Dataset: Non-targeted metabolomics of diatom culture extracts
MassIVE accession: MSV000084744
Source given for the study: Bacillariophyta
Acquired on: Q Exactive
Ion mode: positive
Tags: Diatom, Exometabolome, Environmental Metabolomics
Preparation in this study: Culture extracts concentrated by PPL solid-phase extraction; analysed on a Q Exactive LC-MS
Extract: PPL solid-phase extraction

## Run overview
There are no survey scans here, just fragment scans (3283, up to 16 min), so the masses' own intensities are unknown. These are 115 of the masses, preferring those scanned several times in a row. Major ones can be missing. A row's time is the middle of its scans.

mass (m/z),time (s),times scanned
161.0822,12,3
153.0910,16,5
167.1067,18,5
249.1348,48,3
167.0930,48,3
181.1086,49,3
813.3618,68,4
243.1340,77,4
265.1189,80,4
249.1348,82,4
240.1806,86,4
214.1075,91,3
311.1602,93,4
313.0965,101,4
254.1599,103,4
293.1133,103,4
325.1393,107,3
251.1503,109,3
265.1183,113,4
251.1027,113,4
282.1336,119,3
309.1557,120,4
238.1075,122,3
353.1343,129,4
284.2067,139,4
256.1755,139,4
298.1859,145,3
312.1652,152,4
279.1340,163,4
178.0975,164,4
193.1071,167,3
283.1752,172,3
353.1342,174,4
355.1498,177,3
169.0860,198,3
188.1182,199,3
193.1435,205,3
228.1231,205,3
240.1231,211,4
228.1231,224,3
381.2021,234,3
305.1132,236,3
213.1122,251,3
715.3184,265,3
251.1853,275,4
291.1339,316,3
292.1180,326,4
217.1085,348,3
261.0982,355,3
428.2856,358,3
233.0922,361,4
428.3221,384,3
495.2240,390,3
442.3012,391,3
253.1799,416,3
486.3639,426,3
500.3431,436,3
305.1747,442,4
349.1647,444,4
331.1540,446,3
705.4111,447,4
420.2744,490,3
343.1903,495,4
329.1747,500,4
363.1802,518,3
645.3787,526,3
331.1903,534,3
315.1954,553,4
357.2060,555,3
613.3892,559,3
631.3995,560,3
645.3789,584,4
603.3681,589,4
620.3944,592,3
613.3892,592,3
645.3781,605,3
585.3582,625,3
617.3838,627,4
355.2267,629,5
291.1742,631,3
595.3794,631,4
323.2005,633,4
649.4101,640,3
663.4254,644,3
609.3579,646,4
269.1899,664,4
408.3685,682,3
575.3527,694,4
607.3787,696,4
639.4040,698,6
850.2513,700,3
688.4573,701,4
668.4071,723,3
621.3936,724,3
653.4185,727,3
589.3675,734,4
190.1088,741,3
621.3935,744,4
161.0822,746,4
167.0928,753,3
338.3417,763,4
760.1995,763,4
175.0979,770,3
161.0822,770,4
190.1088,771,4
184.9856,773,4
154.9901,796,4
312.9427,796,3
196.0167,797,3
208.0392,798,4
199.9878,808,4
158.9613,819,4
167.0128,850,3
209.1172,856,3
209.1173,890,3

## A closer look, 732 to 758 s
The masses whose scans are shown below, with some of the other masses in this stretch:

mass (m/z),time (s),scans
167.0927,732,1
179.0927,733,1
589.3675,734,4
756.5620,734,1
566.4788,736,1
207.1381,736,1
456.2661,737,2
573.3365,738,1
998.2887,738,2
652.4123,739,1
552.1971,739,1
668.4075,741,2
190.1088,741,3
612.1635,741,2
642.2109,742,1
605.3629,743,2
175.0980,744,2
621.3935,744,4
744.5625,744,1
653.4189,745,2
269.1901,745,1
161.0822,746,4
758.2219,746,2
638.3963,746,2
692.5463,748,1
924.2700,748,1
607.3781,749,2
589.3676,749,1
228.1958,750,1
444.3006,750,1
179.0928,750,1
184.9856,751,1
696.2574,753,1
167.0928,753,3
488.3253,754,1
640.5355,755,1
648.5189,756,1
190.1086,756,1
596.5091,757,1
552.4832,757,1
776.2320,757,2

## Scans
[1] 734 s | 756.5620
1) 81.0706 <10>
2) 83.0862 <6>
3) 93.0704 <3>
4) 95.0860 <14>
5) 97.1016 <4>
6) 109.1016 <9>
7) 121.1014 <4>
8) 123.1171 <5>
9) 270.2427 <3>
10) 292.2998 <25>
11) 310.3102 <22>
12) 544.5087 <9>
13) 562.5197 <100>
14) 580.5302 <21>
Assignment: [M+H]+ of C42H77NO10; a weak lead is CCCCC=CCCCCCCCCC(O)C(=O)NC(COC1OC(C(=O)O)C(O)C(O)C1O)C(O)CCCCCCCCCC=CCCCCCC or something close to it. Estimated probability 0.52. Likely class: Sphingolipids.
Annotated peaks:
  580.5302 C36H70NO4+
  562.5197 C36H68NO3+
  544.5087 C36H66NO2+
  310.3102 C20H40NO+
  292.2998 C20H38N+
  123.1171 C9H15+
  109.1016 C8H13+
  97.1016 C7H13+
  95.0860 C7H11+
  83.0862 C6H11+
  81.0706 C6H9+
Ranked candidates for C42H77NO10 [M+H]+:
  CCCCC=CCCCCCCCCC(O)C(=O)NC(COC1OC(C(=O)O)C(O)C(O)C1O)C(O)CCCCCCCCCC=CCCCCCC (20%)
  other (80%)

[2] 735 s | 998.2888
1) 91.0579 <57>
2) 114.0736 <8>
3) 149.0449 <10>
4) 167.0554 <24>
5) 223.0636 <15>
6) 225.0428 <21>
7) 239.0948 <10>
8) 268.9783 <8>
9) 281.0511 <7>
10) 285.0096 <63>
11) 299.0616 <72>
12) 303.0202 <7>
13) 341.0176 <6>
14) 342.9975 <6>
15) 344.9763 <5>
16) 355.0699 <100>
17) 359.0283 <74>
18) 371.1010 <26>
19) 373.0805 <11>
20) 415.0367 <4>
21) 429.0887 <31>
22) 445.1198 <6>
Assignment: Reads as siloxane background ion. Estimated probability 0.95.

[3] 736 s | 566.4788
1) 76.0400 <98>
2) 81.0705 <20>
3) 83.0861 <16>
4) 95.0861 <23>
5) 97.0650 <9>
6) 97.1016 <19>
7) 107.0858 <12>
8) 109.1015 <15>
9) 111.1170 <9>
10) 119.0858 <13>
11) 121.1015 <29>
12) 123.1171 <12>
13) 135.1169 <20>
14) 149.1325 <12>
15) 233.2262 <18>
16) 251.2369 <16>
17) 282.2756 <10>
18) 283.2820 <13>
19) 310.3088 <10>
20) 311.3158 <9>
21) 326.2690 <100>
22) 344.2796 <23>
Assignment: Likely formula C34H63NO5 ([M+H]+, ion C34H64NO5+). Estimated probability 0.98. Likely class: Carboxylic acids and derivatives.
Annotated peaks:
  344.2796 C19H38NO4+
  326.2690 C19H36NO3+
  251.2369 C17H31O+
  233.2262 C17H29+
  149.1325 C11H17+
  135.1169 C10H15+
  123.1171 C9H15+
  119.0858 C9H11+
  111.1170 C8H15+
  109.1015 C8H13+
  107.0858 C8H11+
  97.1016 C7H13+
  97.0650 C6H9O+
  95.0861 C7H11+
  83.0861 C6H11+
  81.0705 C6H9+
  76.0400 C2H6NO2+
Ranked candidates for C34H63NO5 [M+H]+:
  CC(C)CCCCCCCC=CCCC(=O)OC(CCCCCCCCCCCC(C)C)CC(=O)NCC(=O)O (19%)
  CCCCCC=CCCCCCCCC(=O)OC(CCCCCCCC)CCCCCCCC(=O)NCC(=O)O (6%)
  other (75%)

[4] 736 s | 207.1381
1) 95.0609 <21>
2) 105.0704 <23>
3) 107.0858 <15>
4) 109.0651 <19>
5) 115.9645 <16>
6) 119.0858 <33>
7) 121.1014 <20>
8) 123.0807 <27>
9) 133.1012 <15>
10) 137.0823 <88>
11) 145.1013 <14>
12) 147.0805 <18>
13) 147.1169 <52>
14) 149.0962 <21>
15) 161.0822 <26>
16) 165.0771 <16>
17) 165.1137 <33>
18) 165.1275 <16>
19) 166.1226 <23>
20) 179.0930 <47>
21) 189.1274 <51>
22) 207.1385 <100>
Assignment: The ion is C13H19O2+. Estimated probability 1.00.
Annotated peaks:
  207.1385 C13H19O2+ precursor
  189.1274 C13H17O+
  165.1275 C11H17O+
  147.1169 C11H15+
  147.0805 C10H11O+
  119.0858 C9H11+
  109.0651 C7H9O+
  107.0858 C8H11+
  105.0704 C8H9+

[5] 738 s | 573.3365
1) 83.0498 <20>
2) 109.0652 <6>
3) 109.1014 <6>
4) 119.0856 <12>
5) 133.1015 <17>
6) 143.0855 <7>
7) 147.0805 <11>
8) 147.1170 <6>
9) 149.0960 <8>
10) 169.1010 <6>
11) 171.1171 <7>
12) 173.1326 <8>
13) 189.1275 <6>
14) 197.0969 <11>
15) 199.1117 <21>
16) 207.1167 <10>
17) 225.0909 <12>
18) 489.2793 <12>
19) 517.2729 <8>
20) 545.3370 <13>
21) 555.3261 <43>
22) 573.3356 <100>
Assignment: Losses from the precursor: H2O to 555.3261. By mass alone: 173.1326 C13H17+, 171.1171 C13H15+, 169.1010 C13H13+, 147.1170 C11H15+, 143.0855 C11H11+, 119.0856 C9H11+, 109.1014 C8H13+, 109.0652 C7H9O+.

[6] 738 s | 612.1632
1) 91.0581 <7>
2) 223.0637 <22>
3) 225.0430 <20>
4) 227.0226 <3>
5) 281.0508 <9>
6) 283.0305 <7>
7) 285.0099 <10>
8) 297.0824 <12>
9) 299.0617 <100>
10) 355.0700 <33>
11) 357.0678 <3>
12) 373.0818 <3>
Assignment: Reads as siloxane background ion. Estimated probability 0.95.

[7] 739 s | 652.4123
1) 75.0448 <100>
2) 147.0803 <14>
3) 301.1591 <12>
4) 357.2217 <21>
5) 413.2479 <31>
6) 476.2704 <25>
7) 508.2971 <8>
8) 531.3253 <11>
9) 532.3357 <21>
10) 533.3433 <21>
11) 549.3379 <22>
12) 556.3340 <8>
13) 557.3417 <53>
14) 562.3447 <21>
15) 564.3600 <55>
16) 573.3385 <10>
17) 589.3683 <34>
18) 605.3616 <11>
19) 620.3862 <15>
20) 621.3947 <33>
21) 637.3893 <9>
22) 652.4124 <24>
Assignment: Losses from the precursor: CH4O to 620.3862.

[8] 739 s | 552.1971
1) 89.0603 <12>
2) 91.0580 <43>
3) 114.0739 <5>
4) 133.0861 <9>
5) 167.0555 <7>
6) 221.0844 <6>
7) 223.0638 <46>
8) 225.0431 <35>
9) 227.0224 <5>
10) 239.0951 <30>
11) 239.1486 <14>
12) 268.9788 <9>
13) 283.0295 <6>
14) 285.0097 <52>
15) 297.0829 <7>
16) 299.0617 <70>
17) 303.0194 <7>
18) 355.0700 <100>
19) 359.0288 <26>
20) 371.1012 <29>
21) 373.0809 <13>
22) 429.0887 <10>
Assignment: Reads as siloxane background ion. Estimated probability 0.95.

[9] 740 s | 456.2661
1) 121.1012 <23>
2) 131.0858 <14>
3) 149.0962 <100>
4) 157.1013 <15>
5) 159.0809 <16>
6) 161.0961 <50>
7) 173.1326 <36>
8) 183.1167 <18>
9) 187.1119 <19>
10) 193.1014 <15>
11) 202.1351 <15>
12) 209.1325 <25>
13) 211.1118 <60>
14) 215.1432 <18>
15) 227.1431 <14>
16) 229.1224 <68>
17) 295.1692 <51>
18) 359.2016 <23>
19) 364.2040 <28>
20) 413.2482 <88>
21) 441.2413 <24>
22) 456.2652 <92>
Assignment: By mass alone: 173.1326 C13H17+, 157.1013 C12H13+, 131.0858 C10H11+. Candidate ion formulas, none certain: C27H39NO3P+ 0.16.

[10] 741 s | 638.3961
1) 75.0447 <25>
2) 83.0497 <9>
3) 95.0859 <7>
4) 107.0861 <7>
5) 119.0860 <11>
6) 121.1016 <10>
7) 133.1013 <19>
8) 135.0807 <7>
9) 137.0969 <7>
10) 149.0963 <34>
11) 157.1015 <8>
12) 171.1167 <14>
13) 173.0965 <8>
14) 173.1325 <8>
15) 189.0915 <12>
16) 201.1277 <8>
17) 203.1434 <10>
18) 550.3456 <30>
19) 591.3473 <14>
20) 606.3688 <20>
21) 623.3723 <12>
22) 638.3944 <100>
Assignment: By mass alone: 173.1325 C13H17+, 171.1167 C13H15+, 157.1015 C12H13+, 119.0860 C9H11+, 107.0861 C8H11+, 95.0859 C7H11+, 83.0497 C5H7O+.

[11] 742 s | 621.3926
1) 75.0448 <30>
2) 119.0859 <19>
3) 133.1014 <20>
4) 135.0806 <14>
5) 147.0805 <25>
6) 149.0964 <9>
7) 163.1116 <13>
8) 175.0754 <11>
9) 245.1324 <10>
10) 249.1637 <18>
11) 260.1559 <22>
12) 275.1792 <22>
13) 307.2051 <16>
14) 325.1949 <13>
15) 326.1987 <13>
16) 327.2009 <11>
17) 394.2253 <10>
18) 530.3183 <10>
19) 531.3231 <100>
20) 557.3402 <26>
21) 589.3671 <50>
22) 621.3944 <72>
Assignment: Ion formula probably C42H53O4+. A better scan would help confirm this. Estimated probability 0.77.
Annotated peaks:
  621.3944 C42H53O4+ precursor
  589.3671 C41H49O3+
  557.3402 C40H45O2+
  325.1949 C25H25+
  307.2051 C22H27O+
  275.1792 C21H23+
  260.1559 C20H20+•
  249.1637 C19H21+
  245.1324 C19H17+
  175.0754 C11H11O2+
  163.1116 C11H15O+
  147.0805 C10H11O+
  119.0859 C9H11+
  75.0448 C3H7O2+

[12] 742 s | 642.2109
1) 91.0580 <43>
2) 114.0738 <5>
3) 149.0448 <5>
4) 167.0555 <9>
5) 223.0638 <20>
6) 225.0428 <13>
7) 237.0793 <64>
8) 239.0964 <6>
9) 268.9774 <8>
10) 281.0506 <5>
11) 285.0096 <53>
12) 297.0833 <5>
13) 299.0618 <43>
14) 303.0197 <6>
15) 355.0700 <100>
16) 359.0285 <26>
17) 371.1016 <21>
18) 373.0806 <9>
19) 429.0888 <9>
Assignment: Reads as siloxane background ion. Estimated probability 0.95.

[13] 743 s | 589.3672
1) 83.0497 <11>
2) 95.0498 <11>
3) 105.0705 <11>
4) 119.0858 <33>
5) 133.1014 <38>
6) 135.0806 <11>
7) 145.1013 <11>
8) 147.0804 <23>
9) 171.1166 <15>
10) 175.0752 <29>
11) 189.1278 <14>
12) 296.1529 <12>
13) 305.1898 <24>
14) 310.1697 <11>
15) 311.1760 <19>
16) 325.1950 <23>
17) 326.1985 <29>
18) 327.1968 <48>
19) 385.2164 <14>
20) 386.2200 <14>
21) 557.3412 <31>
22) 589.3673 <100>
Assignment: Losses from the precursor: CH4O to 557.3412. By mass alone: 171.1166 C13H15+, 119.0858 C9H11+.

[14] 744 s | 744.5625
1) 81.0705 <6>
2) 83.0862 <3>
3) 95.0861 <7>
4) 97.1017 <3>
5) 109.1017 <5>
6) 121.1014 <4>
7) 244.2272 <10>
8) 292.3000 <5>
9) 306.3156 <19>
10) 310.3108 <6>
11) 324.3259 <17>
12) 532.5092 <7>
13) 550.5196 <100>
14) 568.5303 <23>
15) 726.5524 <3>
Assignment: Likely formula C41H77NO10 ([M+H]+, ion C41H78NO10+). Estimated probability 0.93. Likely class: Sphingolipids.
Annotated peaks:
  568.5303 C35H70NO4+
  550.5196 C35H68NO3+
  532.5092 C35H66NO2+
  324.3259 C21H42NO+
  310.3108 C20H40NO+
  306.3156 C21H40N+
  292.3000 C20H38N+
  244.2272 C14H30NO2+
  109.1017 C8H13+
  95.0861 C7H11+
  81.0705 C6H9+
Ranked candidates for C41H77NO10 [M+H]+:
  CCCCCCCCCCCCC(O)C(=O)NC(COC1OC(C(=O)O)C(O)C(O)C1O)C(O)CCCCCCCCCC1CC1CCCCCC (50%)
  other (50%)

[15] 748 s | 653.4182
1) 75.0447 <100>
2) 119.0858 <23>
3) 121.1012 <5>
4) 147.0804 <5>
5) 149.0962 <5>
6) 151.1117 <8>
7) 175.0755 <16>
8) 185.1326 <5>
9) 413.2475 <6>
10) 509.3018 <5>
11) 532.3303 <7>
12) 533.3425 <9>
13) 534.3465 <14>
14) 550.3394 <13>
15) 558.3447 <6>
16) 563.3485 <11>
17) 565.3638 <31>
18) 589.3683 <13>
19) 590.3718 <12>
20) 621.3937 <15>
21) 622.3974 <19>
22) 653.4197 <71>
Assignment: Losses from the precursor: CH4O to 621.3937. By mass alone: 151.1117 C10H15O+, 119.0858 C9H11+.

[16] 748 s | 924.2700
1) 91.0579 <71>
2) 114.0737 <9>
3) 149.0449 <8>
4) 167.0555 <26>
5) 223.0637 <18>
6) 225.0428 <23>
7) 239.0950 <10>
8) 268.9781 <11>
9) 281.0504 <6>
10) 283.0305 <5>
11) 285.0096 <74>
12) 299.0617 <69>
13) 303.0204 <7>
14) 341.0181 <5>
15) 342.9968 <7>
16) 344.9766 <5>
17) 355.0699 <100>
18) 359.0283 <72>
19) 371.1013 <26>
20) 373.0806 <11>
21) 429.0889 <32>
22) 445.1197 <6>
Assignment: Reads as siloxane background ion. Estimated probability 0.95.

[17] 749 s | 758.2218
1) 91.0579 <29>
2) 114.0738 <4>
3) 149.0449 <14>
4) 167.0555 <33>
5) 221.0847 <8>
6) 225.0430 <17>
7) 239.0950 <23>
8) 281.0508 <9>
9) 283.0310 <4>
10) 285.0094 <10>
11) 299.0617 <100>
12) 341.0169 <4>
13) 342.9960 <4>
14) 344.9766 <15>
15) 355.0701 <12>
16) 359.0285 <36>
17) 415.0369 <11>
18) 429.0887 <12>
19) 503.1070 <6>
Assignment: Reads as siloxane background ion. Estimated probability 0.95.

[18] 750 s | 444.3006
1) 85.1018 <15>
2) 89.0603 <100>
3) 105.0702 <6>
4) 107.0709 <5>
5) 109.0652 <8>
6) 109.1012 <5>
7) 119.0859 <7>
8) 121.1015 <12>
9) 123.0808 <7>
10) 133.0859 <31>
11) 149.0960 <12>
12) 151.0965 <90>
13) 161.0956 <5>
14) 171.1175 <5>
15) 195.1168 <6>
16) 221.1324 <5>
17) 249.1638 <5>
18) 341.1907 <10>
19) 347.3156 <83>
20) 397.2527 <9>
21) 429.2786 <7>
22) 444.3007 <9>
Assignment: [M+NH4]+ of C20H42O7S; a weak lead is 2-[2-(2-tetradecoxyethoxy)ethoxy]ethyl hydrogen sulfate, CCCCCCCCCCCCCCOCCOCCOCCOS(=O)(=O)O or something close to it. Estimated probability 0.67. Likely class: Organic sulfuric acids and derivatives.
Annotated peaks:
  444.3007 C20H46NO7S+ precursor
  347.3156 C20H43O4+
  195.1168 C15H15+
  171.1175 C13H15+
  161.0956 C11H13O+
  151.0965 C6H15O4+
  119.0859 C9H11+
  109.1012 C8H13+
  109.0652 C7H9O+
  107.0709 C4H11O3+
  105.0702 C8H9+
  89.0603 C4H9O2+
  85.1018 C6H13+

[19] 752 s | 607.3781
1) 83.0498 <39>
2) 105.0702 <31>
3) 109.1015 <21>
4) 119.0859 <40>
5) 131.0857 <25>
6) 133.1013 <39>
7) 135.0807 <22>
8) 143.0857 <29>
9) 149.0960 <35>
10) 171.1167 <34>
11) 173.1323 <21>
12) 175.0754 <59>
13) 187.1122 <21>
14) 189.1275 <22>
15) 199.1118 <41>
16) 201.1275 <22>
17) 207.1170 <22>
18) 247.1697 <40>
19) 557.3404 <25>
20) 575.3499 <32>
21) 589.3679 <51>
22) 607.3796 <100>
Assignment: Formula only (level 4): C41H50O4, [M+H]+.
Annotated peaks:
  607.3796 C41H51O4+ precursor
  589.3679 C41H49O3+
  557.3404 C40H45O2+
  247.1697 C16H23O2+
  207.1170 C16H15+
  201.1275 C14H17O+
  199.1118 C14H15O+
  189.1275 C13H17O+
  187.1122 C13H15O+
  175.0754 C11H11O2+
  173.1323 C13H17+
  171.1167 C13H15+
  143.0857 C11H11+
  131.0857 C10H11+
  119.0859 C9H11+
  109.1015 C8H13+
  105.0702 C8H9+
  83.0498 C5H7O+

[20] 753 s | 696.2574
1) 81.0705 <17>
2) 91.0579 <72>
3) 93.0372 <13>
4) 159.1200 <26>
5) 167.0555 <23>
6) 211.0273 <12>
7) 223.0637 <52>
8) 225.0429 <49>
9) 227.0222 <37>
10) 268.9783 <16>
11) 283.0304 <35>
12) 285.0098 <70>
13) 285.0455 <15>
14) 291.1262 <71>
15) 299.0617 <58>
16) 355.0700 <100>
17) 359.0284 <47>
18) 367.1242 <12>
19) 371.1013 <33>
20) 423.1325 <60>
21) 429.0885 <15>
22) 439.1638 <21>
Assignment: Reads as siloxane background ion. Estimated probability 0.95.

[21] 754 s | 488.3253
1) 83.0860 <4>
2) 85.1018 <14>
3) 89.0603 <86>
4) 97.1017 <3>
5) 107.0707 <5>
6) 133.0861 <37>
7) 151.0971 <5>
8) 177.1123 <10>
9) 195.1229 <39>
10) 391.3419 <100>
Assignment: Likely CCCCCCCCCCCCCCOCCOCCOCCOCCOS(=O)(=O)O or a close isomer (C22H46O8S, [M+NH4]+). Estimated probability 0.74. Likely class: Organic sulfuric acids and derivatives.
Annotated peaks:
  391.3419 C22H47O5+
  195.1229 C8H19O5+
  177.1123 C8H17O4+
  151.0971 C6H15O4+
  107.0707 C4H11O3+
  89.0603 C4H9O2+
  85.1018 C6H13+

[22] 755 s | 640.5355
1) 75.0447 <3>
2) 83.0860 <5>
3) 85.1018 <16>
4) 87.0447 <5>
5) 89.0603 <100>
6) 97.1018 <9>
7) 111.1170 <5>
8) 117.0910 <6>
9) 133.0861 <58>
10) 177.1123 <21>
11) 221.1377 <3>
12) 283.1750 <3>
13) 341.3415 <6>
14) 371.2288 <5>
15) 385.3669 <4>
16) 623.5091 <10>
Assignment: [M+NH4]+ of C34H70O9; a weak lead is CCCCCCCCCCCCCCCCCCOCCOCCOCCOCCOCCOCCOCCOCCO or something close to it. Estimated probability 0.63. Likely class: Organooxygen compounds.
Annotated peaks:
  623.5091 C34H71O9+
  371.2288 C16H35O9+
  341.3415 C22H45O2+
  117.0910 C6H13O2+
  111.1170 C8H15+
  97.1018 C7H13+
  87.0447 C4H7O2+
  85.1018 C6H13+
  83.0860 C6H11+

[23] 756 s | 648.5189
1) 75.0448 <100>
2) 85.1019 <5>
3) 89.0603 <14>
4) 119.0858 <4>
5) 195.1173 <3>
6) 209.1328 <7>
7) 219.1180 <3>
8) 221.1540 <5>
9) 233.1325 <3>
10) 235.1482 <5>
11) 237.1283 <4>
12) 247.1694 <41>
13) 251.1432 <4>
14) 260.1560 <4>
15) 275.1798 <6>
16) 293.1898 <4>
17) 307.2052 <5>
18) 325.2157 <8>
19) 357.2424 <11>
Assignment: Ion formula probably C39H70NO6+. Estimated probability 0.56.
Annotated peaks:
  325.2157 C22H29O2+
  307.2052 C22H27O+
  293.1898 C21H25O+
  275.1798 C21H23+
  247.1694 C16H23O2+
  235.1482 C18H19+
  221.1540 C14H21O2+
  209.1328 C16H17+
  85.1019 C6H13+
  75.0448 C3H7O2+

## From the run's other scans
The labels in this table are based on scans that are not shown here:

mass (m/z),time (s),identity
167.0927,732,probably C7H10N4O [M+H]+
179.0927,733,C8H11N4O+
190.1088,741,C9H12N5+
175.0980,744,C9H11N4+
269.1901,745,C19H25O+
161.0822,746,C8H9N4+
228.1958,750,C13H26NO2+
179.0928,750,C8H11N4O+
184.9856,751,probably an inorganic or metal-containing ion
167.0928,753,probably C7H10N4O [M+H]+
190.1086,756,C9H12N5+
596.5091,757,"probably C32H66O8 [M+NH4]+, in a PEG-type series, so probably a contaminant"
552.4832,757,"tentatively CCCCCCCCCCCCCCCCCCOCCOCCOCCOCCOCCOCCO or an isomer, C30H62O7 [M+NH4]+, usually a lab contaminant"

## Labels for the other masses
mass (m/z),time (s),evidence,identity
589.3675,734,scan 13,no label
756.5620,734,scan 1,"tentatively CCCCC=CCCCCCCCCC(O)C(=O)NC(COC1OC(C(=O)O)C(O)C(O)C1O)C(O)CCCCCCCCCC=CCCCCCC or an isomer, C42H77NO10 [M+H]+"
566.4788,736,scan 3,probably C34H63NO5 [M+H]+
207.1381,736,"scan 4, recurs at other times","C13H19O2+ (perhaps background, or a peak's tail)"
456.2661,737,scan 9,no label
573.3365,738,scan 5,no label
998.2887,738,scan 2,probably a siloxane background ion
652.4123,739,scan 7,no label
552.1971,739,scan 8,probably a siloxane background ion
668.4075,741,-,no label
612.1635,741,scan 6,probably a siloxane background ion
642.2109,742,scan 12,probably a siloxane background ion
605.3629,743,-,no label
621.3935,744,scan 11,tentatively C42H53O4+
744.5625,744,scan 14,probably C41H77NO10 [M+H]+
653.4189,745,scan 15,no label
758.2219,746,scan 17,probably a siloxane background ion
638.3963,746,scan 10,no label
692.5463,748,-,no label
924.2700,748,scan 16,probably a siloxane background ion
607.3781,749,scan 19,probably C41H50O4 [M+H]+
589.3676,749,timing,probably [M+H-H2O]+ of the molecule that gives 607.3781 (C41H50O4)
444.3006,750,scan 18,"tentatively 2-[2-(2-tetradecoxyethoxy)ethoxy]ethyl hydrogen sulfate or an isomer, C20H42O7S [M+NH4]+, usually a lab contaminant"
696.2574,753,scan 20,probably a siloxane background ion
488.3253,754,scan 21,"likely CCCCCCCCCCCCCCOCCOCCOCCOCCOS(=O)(=O)O or an isomer, C22H46O8S [M+NH4]+, usually a lab contaminant"
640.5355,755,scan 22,"tentatively CCCCCCCCCCCCCCCCCCOCCOCCOCCOCCOCCOCCOCCOCCO or an isomer, C34H70O9 [M+NH4]+, usually a lab contaminant"
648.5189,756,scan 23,tentatively C39H70NO6+
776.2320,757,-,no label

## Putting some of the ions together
- At 749 s, 2 masses probably come from one molecule, C41H50O4: 607.3781 [M+H]+ and 589.3676 [M+H-H2O]+.